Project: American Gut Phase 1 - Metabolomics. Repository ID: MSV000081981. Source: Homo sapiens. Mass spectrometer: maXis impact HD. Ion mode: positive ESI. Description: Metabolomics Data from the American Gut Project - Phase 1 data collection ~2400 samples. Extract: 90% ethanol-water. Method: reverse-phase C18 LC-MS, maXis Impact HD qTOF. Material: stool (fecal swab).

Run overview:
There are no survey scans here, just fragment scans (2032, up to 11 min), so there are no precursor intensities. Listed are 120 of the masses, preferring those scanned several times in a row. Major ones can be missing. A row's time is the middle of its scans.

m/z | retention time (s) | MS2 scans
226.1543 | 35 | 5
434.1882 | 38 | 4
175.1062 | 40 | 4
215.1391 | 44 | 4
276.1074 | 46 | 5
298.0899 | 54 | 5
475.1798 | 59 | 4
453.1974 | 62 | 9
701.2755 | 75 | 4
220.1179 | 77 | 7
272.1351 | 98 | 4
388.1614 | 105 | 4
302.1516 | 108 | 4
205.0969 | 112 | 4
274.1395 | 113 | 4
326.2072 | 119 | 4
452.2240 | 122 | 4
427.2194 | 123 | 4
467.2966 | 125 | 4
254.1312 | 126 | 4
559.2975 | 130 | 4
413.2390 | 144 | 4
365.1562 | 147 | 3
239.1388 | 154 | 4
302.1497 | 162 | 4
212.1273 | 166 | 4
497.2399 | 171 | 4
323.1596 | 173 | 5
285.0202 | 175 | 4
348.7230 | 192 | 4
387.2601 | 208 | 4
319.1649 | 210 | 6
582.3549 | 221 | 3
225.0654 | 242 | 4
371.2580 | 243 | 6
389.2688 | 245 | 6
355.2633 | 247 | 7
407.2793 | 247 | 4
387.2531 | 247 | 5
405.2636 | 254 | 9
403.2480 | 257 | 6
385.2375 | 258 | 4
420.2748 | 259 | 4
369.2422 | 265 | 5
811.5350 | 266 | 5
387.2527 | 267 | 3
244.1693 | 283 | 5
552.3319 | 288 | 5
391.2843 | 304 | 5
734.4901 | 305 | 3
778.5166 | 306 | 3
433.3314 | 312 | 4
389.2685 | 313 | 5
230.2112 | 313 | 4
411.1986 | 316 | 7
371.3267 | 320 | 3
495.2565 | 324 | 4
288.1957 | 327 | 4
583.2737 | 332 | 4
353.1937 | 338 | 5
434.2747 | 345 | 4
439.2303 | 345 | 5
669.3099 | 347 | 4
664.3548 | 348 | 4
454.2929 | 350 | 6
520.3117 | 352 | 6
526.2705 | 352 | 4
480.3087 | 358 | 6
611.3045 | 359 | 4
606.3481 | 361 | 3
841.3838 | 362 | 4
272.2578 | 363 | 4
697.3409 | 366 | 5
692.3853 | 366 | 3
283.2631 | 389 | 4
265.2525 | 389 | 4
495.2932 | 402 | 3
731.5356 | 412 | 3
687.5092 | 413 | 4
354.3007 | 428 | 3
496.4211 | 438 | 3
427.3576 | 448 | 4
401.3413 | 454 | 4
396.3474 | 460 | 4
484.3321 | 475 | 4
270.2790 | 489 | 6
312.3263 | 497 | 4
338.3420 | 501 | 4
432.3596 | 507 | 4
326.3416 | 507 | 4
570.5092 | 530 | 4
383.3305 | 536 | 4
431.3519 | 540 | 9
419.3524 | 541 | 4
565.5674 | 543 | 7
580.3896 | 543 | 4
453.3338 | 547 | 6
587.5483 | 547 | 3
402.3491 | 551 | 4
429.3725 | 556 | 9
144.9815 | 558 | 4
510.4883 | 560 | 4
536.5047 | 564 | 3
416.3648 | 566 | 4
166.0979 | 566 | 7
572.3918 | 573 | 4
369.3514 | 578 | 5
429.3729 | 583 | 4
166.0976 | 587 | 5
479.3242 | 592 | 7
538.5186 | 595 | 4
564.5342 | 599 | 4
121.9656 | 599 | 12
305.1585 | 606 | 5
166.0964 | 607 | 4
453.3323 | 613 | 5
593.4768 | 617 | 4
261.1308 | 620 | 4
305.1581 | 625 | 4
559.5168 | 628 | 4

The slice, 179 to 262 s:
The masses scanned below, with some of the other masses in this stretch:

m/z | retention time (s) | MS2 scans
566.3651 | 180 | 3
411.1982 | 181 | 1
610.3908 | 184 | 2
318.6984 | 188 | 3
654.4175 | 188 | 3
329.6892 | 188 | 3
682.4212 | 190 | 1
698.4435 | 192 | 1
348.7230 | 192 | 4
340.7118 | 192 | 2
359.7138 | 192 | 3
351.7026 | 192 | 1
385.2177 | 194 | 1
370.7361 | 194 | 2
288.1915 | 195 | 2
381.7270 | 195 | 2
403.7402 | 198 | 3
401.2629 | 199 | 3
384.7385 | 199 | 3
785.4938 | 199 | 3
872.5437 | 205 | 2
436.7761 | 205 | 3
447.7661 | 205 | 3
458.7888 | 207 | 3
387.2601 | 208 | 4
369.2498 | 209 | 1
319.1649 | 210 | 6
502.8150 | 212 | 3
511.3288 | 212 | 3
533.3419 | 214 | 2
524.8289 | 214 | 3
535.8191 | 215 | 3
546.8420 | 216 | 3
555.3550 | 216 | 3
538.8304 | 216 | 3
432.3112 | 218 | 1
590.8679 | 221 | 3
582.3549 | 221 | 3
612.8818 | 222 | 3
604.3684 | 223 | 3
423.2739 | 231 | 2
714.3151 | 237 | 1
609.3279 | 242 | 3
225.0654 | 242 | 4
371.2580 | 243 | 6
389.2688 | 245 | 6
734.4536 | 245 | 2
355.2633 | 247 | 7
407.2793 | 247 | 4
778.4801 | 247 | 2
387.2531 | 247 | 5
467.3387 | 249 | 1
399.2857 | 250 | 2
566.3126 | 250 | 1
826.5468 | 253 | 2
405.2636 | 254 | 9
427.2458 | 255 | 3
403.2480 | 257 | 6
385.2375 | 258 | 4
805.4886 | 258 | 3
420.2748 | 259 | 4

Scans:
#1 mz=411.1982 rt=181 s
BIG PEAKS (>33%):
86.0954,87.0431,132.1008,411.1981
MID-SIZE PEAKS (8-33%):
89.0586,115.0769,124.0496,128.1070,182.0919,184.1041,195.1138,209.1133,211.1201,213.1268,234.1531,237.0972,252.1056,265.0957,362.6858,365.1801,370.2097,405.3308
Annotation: Small ions: 128.1070 C7H14NO+, 124.0496 C5H6N3O+, 87.0431 C4H7O2+, 86.0954 C5H12N+. Commonly read as 86.0954 (leucine or isoleucine immonium), though other structures fit. Formula candidates: C17H27N6O6+ 0.09. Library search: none.

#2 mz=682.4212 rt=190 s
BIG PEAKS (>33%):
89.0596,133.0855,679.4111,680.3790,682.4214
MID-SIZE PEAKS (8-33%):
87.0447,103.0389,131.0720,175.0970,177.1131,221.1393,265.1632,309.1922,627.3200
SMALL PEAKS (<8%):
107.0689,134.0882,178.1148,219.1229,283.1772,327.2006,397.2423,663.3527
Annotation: Ion C29H64NO16+, likely [M+NH4]+ of C29H60O16; structure open.
Candidates for C29H60O16 [M+NH4]+, with the chance of each:
  OCCOCCOCCOCCOCCOCCOCCOCCOCCOCCOCCOCCOCCOCCOCO (in silico): 0.09
  OCCOCCOCCOCCOCCOCCOCCOCCOCCOCCOCCOCCOCCOCC(O)CO (in silico): 0.04
  COC(O)COCCOCCOCCOCCOCCOCCOCCOCCOCCOCCOCCOCCOCCO: 0.03
  not listed: 0.84
Fragment ions:
  m/z 87.0447 C4H7O2+
  m/z 89.0596 C4H9O2+
  m/z 103.0389 C4H7O3+
  m/z 107.0689 C4H11O3+
  m/z 133.0855 C6H13O3+
  m/z 219.1229 C10H19O5+
  m/z 221.1393 C13H19NO2+•
  m/z 265.1632 C12H25O6+
  m/z 309.1922 C17H27NO4+•
  m/z 327.2006 C14H31O8+
  m/z 682.4214 C29H64NO16+ (precursor)

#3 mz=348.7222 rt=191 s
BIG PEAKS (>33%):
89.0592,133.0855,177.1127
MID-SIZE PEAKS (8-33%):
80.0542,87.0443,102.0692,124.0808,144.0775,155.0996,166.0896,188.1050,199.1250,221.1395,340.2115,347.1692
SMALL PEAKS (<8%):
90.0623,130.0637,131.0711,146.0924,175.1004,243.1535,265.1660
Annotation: Small ions: 133.0855 C6H13O3+, 89.0592 C4H9O2+, 87.0443 C4H7O2+. Commonly read as 133.0855 (polyethylene glycol unit), 89.0592 (polyethylene glycol unit), though other structures fit. No confident formula. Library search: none.

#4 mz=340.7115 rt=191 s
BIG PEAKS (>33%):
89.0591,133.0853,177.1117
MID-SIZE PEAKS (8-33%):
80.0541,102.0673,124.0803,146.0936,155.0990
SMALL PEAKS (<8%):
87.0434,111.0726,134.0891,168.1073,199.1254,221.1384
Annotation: Small ions: 133.0853 C6H13O3+, 89.0591 C4H9O2+, 87.0434 C4H7O2+. Commonly read as 133.0853 (polyethylene glycol unit), 89.0591 (polyethylene glycol unit), though other structures fit. No confident formula. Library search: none.

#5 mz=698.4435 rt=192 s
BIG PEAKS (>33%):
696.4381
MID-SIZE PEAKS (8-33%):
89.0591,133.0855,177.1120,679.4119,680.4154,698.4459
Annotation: Likely HO-PEG15-OH, OCCOCCOCCOCCOCCOCCOCCOCCOCCOCCOCCOCCOCCOCCOCCO (C30H62O16, [M+NH4]+). The selected precursor is its M+2 isotope peak.

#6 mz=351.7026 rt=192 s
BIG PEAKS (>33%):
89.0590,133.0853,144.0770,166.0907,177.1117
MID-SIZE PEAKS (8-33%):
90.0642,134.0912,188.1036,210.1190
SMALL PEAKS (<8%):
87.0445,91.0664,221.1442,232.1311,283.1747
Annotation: Small ions: 133.0853 C6H13O3+, 89.0590 C4H9O2+, 87.0445 C4H7O2+. Commonly read as 133.0853 (polyethylene glycol unit), 89.0590 (polyethylene glycol unit), though other structures fit. No confident formula. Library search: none.

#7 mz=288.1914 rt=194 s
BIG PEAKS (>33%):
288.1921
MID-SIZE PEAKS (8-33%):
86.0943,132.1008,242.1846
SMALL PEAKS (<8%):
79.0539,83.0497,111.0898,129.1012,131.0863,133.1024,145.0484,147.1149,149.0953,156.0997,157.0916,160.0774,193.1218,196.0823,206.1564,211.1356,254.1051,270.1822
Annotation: Tentative composition C13H26N3O4+. This scan alone may not settle the call.

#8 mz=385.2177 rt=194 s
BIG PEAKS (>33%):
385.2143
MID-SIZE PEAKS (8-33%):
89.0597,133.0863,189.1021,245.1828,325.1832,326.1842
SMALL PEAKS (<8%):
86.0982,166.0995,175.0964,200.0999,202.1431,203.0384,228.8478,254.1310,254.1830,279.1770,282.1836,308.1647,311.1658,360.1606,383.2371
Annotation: Small ions: 89.0597 C4H9O2+. Commonly read as 89.0597 (polyethylene glycol unit), though other structures fit. No confident formula. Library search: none.

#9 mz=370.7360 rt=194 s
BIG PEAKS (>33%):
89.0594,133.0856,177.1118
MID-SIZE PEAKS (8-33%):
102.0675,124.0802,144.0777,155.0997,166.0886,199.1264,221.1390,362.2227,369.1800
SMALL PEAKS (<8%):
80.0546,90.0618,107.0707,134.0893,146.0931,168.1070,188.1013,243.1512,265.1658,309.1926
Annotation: Small ions: 133.0856 C6H13O3+, 89.0594 C4H9O2+. Commonly read as 133.0856 (polyethylene glycol unit), 89.0594 (polyethylene glycol unit), though other structures fit. No confident formula. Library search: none.

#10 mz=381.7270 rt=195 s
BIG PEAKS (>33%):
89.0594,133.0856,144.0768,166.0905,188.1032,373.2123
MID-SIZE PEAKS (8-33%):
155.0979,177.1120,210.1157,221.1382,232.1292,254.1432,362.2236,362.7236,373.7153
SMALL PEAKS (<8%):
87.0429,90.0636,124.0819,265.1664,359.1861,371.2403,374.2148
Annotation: Small ions: 133.0856 C6H13O3+, 89.0594 C4H9O2+. Commonly read as 133.0856 (polyethylene glycol unit), 89.0594 (polyethylene glycol unit), though other structures fit. No confident formula. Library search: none.

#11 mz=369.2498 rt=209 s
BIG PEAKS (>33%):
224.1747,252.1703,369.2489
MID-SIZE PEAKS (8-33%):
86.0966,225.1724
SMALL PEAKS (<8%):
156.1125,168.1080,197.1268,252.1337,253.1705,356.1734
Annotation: The ion is C18H33N4O4+. Another ion of the same compound would help confirm this.
Fragment ions:
  m/z 86.0966 C5H12N+
  m/z 156.1125 C7H14N3O+
  m/z 224.1747 C12H22N3O+ (loss of C6H11NO3)
  m/z 252.1337 C12H18N3O3+ (loss of C6H15NO)
  m/z 252.1703 C13H22N3O2+ (loss of C5H11NO2)
  m/z 369.2489 C18H33N4O4+ (precursor)

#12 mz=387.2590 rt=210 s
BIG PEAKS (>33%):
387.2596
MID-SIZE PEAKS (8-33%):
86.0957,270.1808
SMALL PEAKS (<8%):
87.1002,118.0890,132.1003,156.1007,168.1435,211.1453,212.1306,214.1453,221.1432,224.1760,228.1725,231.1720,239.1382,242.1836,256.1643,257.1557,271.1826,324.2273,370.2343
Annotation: Ion C18H35N4O5+, likely [M+H]+ of C18H34N4O5; structure open. Class: Carboxylic acids and derivatives.
Fragment ions:
  m/z 86.0957 C5H12N+
  m/z 156.1007 C8H14NO2+
  m/z 239.1382 C12H19N2O3+ (loss of C6H16N2O2)
  m/z 256.1643 C12H22N3O3+ (loss of C6H13NO2)
  m/z 270.1808 C13H24N3O3+ (loss of C5H11NO2)
  m/z 324.2273 C17H30N3O3+ (loss of CH5NO2)
  m/z 387.2596 C18H35N4O5+ (precursor)

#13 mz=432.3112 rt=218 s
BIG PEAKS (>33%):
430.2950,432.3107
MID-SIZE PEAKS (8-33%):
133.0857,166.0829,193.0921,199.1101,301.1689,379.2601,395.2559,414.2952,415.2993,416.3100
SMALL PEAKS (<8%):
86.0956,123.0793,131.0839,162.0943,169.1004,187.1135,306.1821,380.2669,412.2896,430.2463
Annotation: The ion is C26H42NO4+.

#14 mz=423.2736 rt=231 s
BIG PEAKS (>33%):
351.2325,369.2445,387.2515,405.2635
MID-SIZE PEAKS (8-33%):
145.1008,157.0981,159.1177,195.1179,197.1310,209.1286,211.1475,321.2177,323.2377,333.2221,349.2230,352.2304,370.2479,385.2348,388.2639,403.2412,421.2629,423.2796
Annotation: The ion is C24H39O6+. Another ion of the same compound would help confirm this.

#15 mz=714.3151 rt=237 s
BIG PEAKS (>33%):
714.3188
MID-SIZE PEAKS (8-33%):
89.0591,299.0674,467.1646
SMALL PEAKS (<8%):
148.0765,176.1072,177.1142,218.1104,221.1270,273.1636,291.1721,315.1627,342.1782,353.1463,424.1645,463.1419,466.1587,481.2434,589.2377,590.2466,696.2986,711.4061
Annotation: Small ions: 89.0591 C4H9O2+. Commonly read as 89.0591 (polyethylene glycol unit), though other structures fit. No confident formula. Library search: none.

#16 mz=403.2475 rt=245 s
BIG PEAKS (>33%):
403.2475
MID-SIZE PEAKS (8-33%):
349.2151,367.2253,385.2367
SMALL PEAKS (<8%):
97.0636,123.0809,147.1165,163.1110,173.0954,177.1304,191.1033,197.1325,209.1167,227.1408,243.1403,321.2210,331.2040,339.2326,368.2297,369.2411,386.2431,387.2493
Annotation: Ion C24H35O5+, likely [M+H]+ of C24H34O5; structure open.
Candidates for C24H34O5 [M+H]+, with the chance of each:
  7alpha-Hydroxy-3,12-dioxochol-4-en-24-oic Acid, CC(CCC(=O)O)C1CCC2C3C(O)CC4=CC(=O)CCC4(C)C3CC(=O)C12C: 0.19
  not listed: 0.81
Fragment ions:
  m/z 97.0636 C6H9O+
  m/z 123.0809 C8H11O+
  m/z 147.1165 C11H15+
  m/z 163.1110 C11H15O+
  m/z 173.0954 C12H13O+
  m/z 197.1325 C15H17+
  m/z 209.1167 C12H17O3+ (loss of C12H18O2)
  m/z 321.2210 C23H29O+
  m/z 331.2040 C24H27O+
  m/z 349.2151 C24H29O2+ (loss of 3 H2O)
  m/z 367.2253 C24H31O3+ (loss of 2 H2O)
  m/z 385.2367 C24H33O4+ (loss of H2O)
  m/z 386.2431 C24H34O4+•
  m/z 403.2475 C24H35O5+ (precursor)

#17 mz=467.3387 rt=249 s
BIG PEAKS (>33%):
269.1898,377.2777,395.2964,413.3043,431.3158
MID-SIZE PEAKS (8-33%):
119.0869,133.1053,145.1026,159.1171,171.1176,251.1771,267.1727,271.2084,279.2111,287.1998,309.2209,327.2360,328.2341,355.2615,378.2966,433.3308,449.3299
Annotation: Losses from the precursor: 2 H2O to 431.3158. No confident formula. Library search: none.

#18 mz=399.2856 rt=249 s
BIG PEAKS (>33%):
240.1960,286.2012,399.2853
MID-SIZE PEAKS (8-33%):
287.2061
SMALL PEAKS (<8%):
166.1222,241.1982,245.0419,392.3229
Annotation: Small ions: 166.1222 C10H16NO+. Formula candidates: C21H39N2O5+ 0.17. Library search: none.

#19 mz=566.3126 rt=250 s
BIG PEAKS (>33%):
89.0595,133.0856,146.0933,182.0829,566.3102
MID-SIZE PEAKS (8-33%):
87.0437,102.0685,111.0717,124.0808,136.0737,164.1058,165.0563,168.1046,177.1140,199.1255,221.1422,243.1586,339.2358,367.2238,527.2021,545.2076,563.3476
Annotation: Small ions: 133.0856 C6H13O3+, 89.0595 C4H9O2+, 87.0437 C4H7O2+. Commonly read as 133.0856 (polyethylene glycol unit), 89.0595 (polyethylene glycol unit), though other structures fit. No confident formula. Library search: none.

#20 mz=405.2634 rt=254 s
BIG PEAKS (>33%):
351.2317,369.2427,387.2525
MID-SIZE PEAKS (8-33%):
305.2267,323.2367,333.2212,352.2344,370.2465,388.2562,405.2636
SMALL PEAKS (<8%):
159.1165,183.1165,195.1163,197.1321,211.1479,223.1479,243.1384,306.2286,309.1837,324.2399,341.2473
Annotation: [M+H]+ of 3a-7,12-diketo-cholanic-acid (C24H36O5); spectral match. C(=O)(O)CCC(C)C1CCC2C3C(=O)CC4CC(O)CCC4(C)C3CC(=O)C12C No standard was run, so an isomer is possible.
Fragment ions:
  m/z 195.1163 C15H15+
  m/z 197.1321 C15H17+
  m/z 211.1479 C16H19+ (loss of C8H18O5)
  m/z 305.2267 C23H29+
  m/z 309.1837 C21H25O2+
  m/z 323.2367 C23H31O+
  m/z 333.2212 C24H29O+
  m/z 341.2473 C23H33O2+ (loss of CH2O2 + H2O)
  m/z 351.2317 C24H31O2+ (loss of 3 H2O)
  m/z 369.2427 C24H33O3+ (loss of 2 H2O)
  m/z 387.2525 C24H35O4+ (loss of H2O)
  m/z 405.2636 C24H37O5+ (precursor)

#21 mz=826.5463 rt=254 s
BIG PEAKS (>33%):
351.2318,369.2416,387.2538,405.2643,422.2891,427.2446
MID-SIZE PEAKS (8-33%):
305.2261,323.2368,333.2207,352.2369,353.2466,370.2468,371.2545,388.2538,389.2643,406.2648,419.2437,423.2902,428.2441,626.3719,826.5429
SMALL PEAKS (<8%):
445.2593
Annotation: Comes out with scan 20, and together they fit one molecule, C24H36O5, as [M+H]+ there and [2M+NH4]+ here. That would make the ion C48H76NO10+.
Fragment ions:
  m/z 305.2261 C23H29+
  m/z 323.2368 C23H31O+
  m/z 333.2207 C24H29O+
  m/z 351.2318 C24H31O2+
  m/z 353.2466 C24H33O2+
  m/z 369.2416 C24H33O3+
  m/z 387.2538 C27H33NO+•
  m/z 405.2643 C27H35NO2+•
  m/z 422.2891 C24H40NO5+
  m/z 427.2446 C26H35O5+
  m/z 826.5429 C48H76NO10+ (precursor)

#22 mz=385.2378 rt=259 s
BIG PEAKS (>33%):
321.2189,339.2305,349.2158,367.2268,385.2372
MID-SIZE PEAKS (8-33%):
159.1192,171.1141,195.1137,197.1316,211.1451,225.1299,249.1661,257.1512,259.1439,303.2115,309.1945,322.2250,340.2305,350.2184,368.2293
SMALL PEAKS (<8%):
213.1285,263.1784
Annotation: This mass peaks at the same time as that of scan 16, and the two masses fit one molecule, C24H34O5, as [M+H]+ there and [M+H-H2O]+ here. That would make the ion C24H33O4+.
Fragment ions:
  m/z 197.1316 C15H17+ (loss of C9H16O4)
  m/z 263.1784 C20H23+ (loss of C4H10O4)
  m/z 321.2189 C23H29O+ (loss of CH2O2 + H2O)
  m/z 339.2305 C23H31O2+ (loss of CH2O2)
  m/z 349.2158 C24H29O2+ (loss of 2 H2O)
  m/z 367.2268 C24H31O3+ (loss of H2O)
  m/z 385.2372 C24H33O4+ (precursor)

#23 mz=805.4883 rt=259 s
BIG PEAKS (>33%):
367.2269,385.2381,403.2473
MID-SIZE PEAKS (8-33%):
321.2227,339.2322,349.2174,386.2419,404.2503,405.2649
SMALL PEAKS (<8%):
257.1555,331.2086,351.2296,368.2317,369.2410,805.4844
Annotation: This mass peaks at the same time as that of scan 16, and together they fit one molecule, C24H34O5, as [M+H]+ there and [2M+H]+ here. So this ion is probably C48H69O10+.
Fragment ions:
  m/z 339.2322 C23H31O2+
  m/z 351.2296 C24H31O2+
  m/z 367.2269 C24H31O3+
  m/z 369.2410 C24H33O3+
  m/z 403.2473 C24H35O5+
  m/z 805.4844 C48H69O10+ (precursor)

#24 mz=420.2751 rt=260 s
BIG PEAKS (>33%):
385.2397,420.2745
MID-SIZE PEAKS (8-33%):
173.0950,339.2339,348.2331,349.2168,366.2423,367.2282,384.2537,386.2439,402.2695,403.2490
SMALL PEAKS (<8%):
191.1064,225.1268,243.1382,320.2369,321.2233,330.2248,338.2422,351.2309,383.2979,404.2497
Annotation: This mass peaks at the same time as that of scan 16, and together they fit one molecule, C24H34O5, as [M+H]+ there and [M+NH4]+ here. So this ion is probably C24H38NO5+.

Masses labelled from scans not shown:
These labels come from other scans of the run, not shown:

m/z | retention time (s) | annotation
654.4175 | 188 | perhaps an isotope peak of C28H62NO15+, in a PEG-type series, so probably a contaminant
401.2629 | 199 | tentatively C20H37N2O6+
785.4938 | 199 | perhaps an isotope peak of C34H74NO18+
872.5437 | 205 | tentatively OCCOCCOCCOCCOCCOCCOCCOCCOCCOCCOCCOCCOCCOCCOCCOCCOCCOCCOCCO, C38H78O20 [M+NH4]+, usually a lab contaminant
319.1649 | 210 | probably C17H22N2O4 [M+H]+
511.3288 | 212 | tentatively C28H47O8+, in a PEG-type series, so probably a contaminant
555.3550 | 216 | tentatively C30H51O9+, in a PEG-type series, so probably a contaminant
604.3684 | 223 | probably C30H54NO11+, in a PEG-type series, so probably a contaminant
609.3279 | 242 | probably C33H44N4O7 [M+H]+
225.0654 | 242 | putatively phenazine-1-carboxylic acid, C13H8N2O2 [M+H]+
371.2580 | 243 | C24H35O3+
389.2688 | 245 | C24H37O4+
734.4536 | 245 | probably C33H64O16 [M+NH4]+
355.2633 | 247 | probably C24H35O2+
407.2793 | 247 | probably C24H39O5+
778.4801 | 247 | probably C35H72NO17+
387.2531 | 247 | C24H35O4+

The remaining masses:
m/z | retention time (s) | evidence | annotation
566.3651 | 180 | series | likely a PEG-type polymer or detergent, one of a series 44.026 Da apart in neutral mass
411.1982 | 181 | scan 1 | unknown
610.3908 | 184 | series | likely a PEG-type polymer or detergent, one of a series 44.026 Da apart in neutral mass
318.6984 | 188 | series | likely a PEG-type polymer or detergent, one of a series 44.026 Da apart in neutral mass
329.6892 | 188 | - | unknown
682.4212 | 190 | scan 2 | probably C29H60O16 [M+NH4]+
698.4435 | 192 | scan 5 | perhaps an isotope peak of C30H66NO16+, in a PEG-type series, so probably a contaminant
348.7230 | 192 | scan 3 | unknown
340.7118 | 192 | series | likely a PEG-type polymer or detergent, one of a series 44.026 Da apart in neutral mass
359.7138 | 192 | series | likely a PEG-type polymer or detergent, one of a series 44.026 Da apart in neutral mass
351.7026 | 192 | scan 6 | unknown
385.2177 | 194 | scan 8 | unknown
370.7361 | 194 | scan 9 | unknown
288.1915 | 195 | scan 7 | tentatively C13H26N3O4+
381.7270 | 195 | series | likely a PEG-type polymer or detergent, one of a series 44.026 Da apart in neutral mass
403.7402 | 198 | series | likely a PEG-type polymer or detergent, one of a series 44.026 Da apart in neutral mass
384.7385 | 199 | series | likely a PEG-type polymer or detergent, one of a series 44.026 Da apart in neutral mass
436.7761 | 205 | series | likely a PEG-type polymer or detergent, one of a series 44.026 Da apart in neutral mass
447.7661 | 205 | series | likely a PEG-type polymer or detergent, one of a series 44.026 Da apart in neutral mass
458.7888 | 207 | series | likely a PEG-type polymer or detergent, one of a series 44.026 Da apart in neutral mass
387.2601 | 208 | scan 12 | probably C18H34N4O5 [M+H]+
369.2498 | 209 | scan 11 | probably C18H33N4O4+
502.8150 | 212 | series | likely a PEG-type polymer or detergent, one of a series 44.026 Da apart in neutral mass
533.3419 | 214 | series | likely a PEG-type polymer or detergent, one of a series 44.026 Da apart in neutral mass
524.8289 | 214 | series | likely a PEG-type polymer or detergent, one of a series 44.026 Da apart in neutral mass
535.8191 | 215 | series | likely a PEG-type polymer or detergent, one of a series 44.026 Da apart in neutral mass
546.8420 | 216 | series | likely a PEG-type polymer or detergent, one of a series 44.026 Da apart in neutral mass
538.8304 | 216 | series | likely a PEG-type polymer or detergent, one of a series 44.026 Da apart in neutral mass
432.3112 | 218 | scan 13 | probably C26H42NO4+
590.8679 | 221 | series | likely a PEG-type polymer or detergent, one of a series 44.026 Da apart in neutral mass
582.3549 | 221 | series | likely a PEG-type polymer or detergent, one of a series 44.026 Da apart in neutral mass
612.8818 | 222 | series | likely a PEG-type polymer or detergent, one of a series 44.026 Da apart in neutral mass
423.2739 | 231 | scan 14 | probably C24H39O6+
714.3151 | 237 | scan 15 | unknown
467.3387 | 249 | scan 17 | unknown
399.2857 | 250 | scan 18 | unknown
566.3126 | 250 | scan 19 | unknown
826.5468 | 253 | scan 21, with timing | probably [2M+NH4]+ of the molecule that gives 405.2636 (putatively 3a-7,12-diketo-cholanic-acid)
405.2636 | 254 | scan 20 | putatively 3a-7,12-diketo-cholanic-acid, C24H36O5 [M+H]+
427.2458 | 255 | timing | probably [M+Na]+ of the molecule that gives 405.2636 (putatively 3a-7,12-diketo-cholanic-acid)
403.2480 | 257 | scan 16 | probably C24H34O5 [M+H]+
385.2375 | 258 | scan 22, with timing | probably [M+H-H2O]+ of the molecule that gives 403.2480 (C24H34O5)
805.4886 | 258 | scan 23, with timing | probably [2M+H]+ of the molecule that gives 403.2480 (C24H34O5)
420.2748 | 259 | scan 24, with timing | probably [M+NH4]+ of the molecule that gives 403.2480 (C24H34O5)

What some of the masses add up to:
- At 254 s, 3 masses probably come from one molecule, putatively 3a-7,12-diketo-cholanic-acid (C24H36O5): 405.2636 [M+H]+, 427.2458 [M+Na]+ and 826.5468 [2M+NH4]+.
- At 257 s, 4 masses probably come from one molecule, C24H34O5: 403.2480 [M+H]+, 420.2748 [M+NH4]+, 385.2375 [M+H-H2O]+ and 805.4886 [2M+H]+.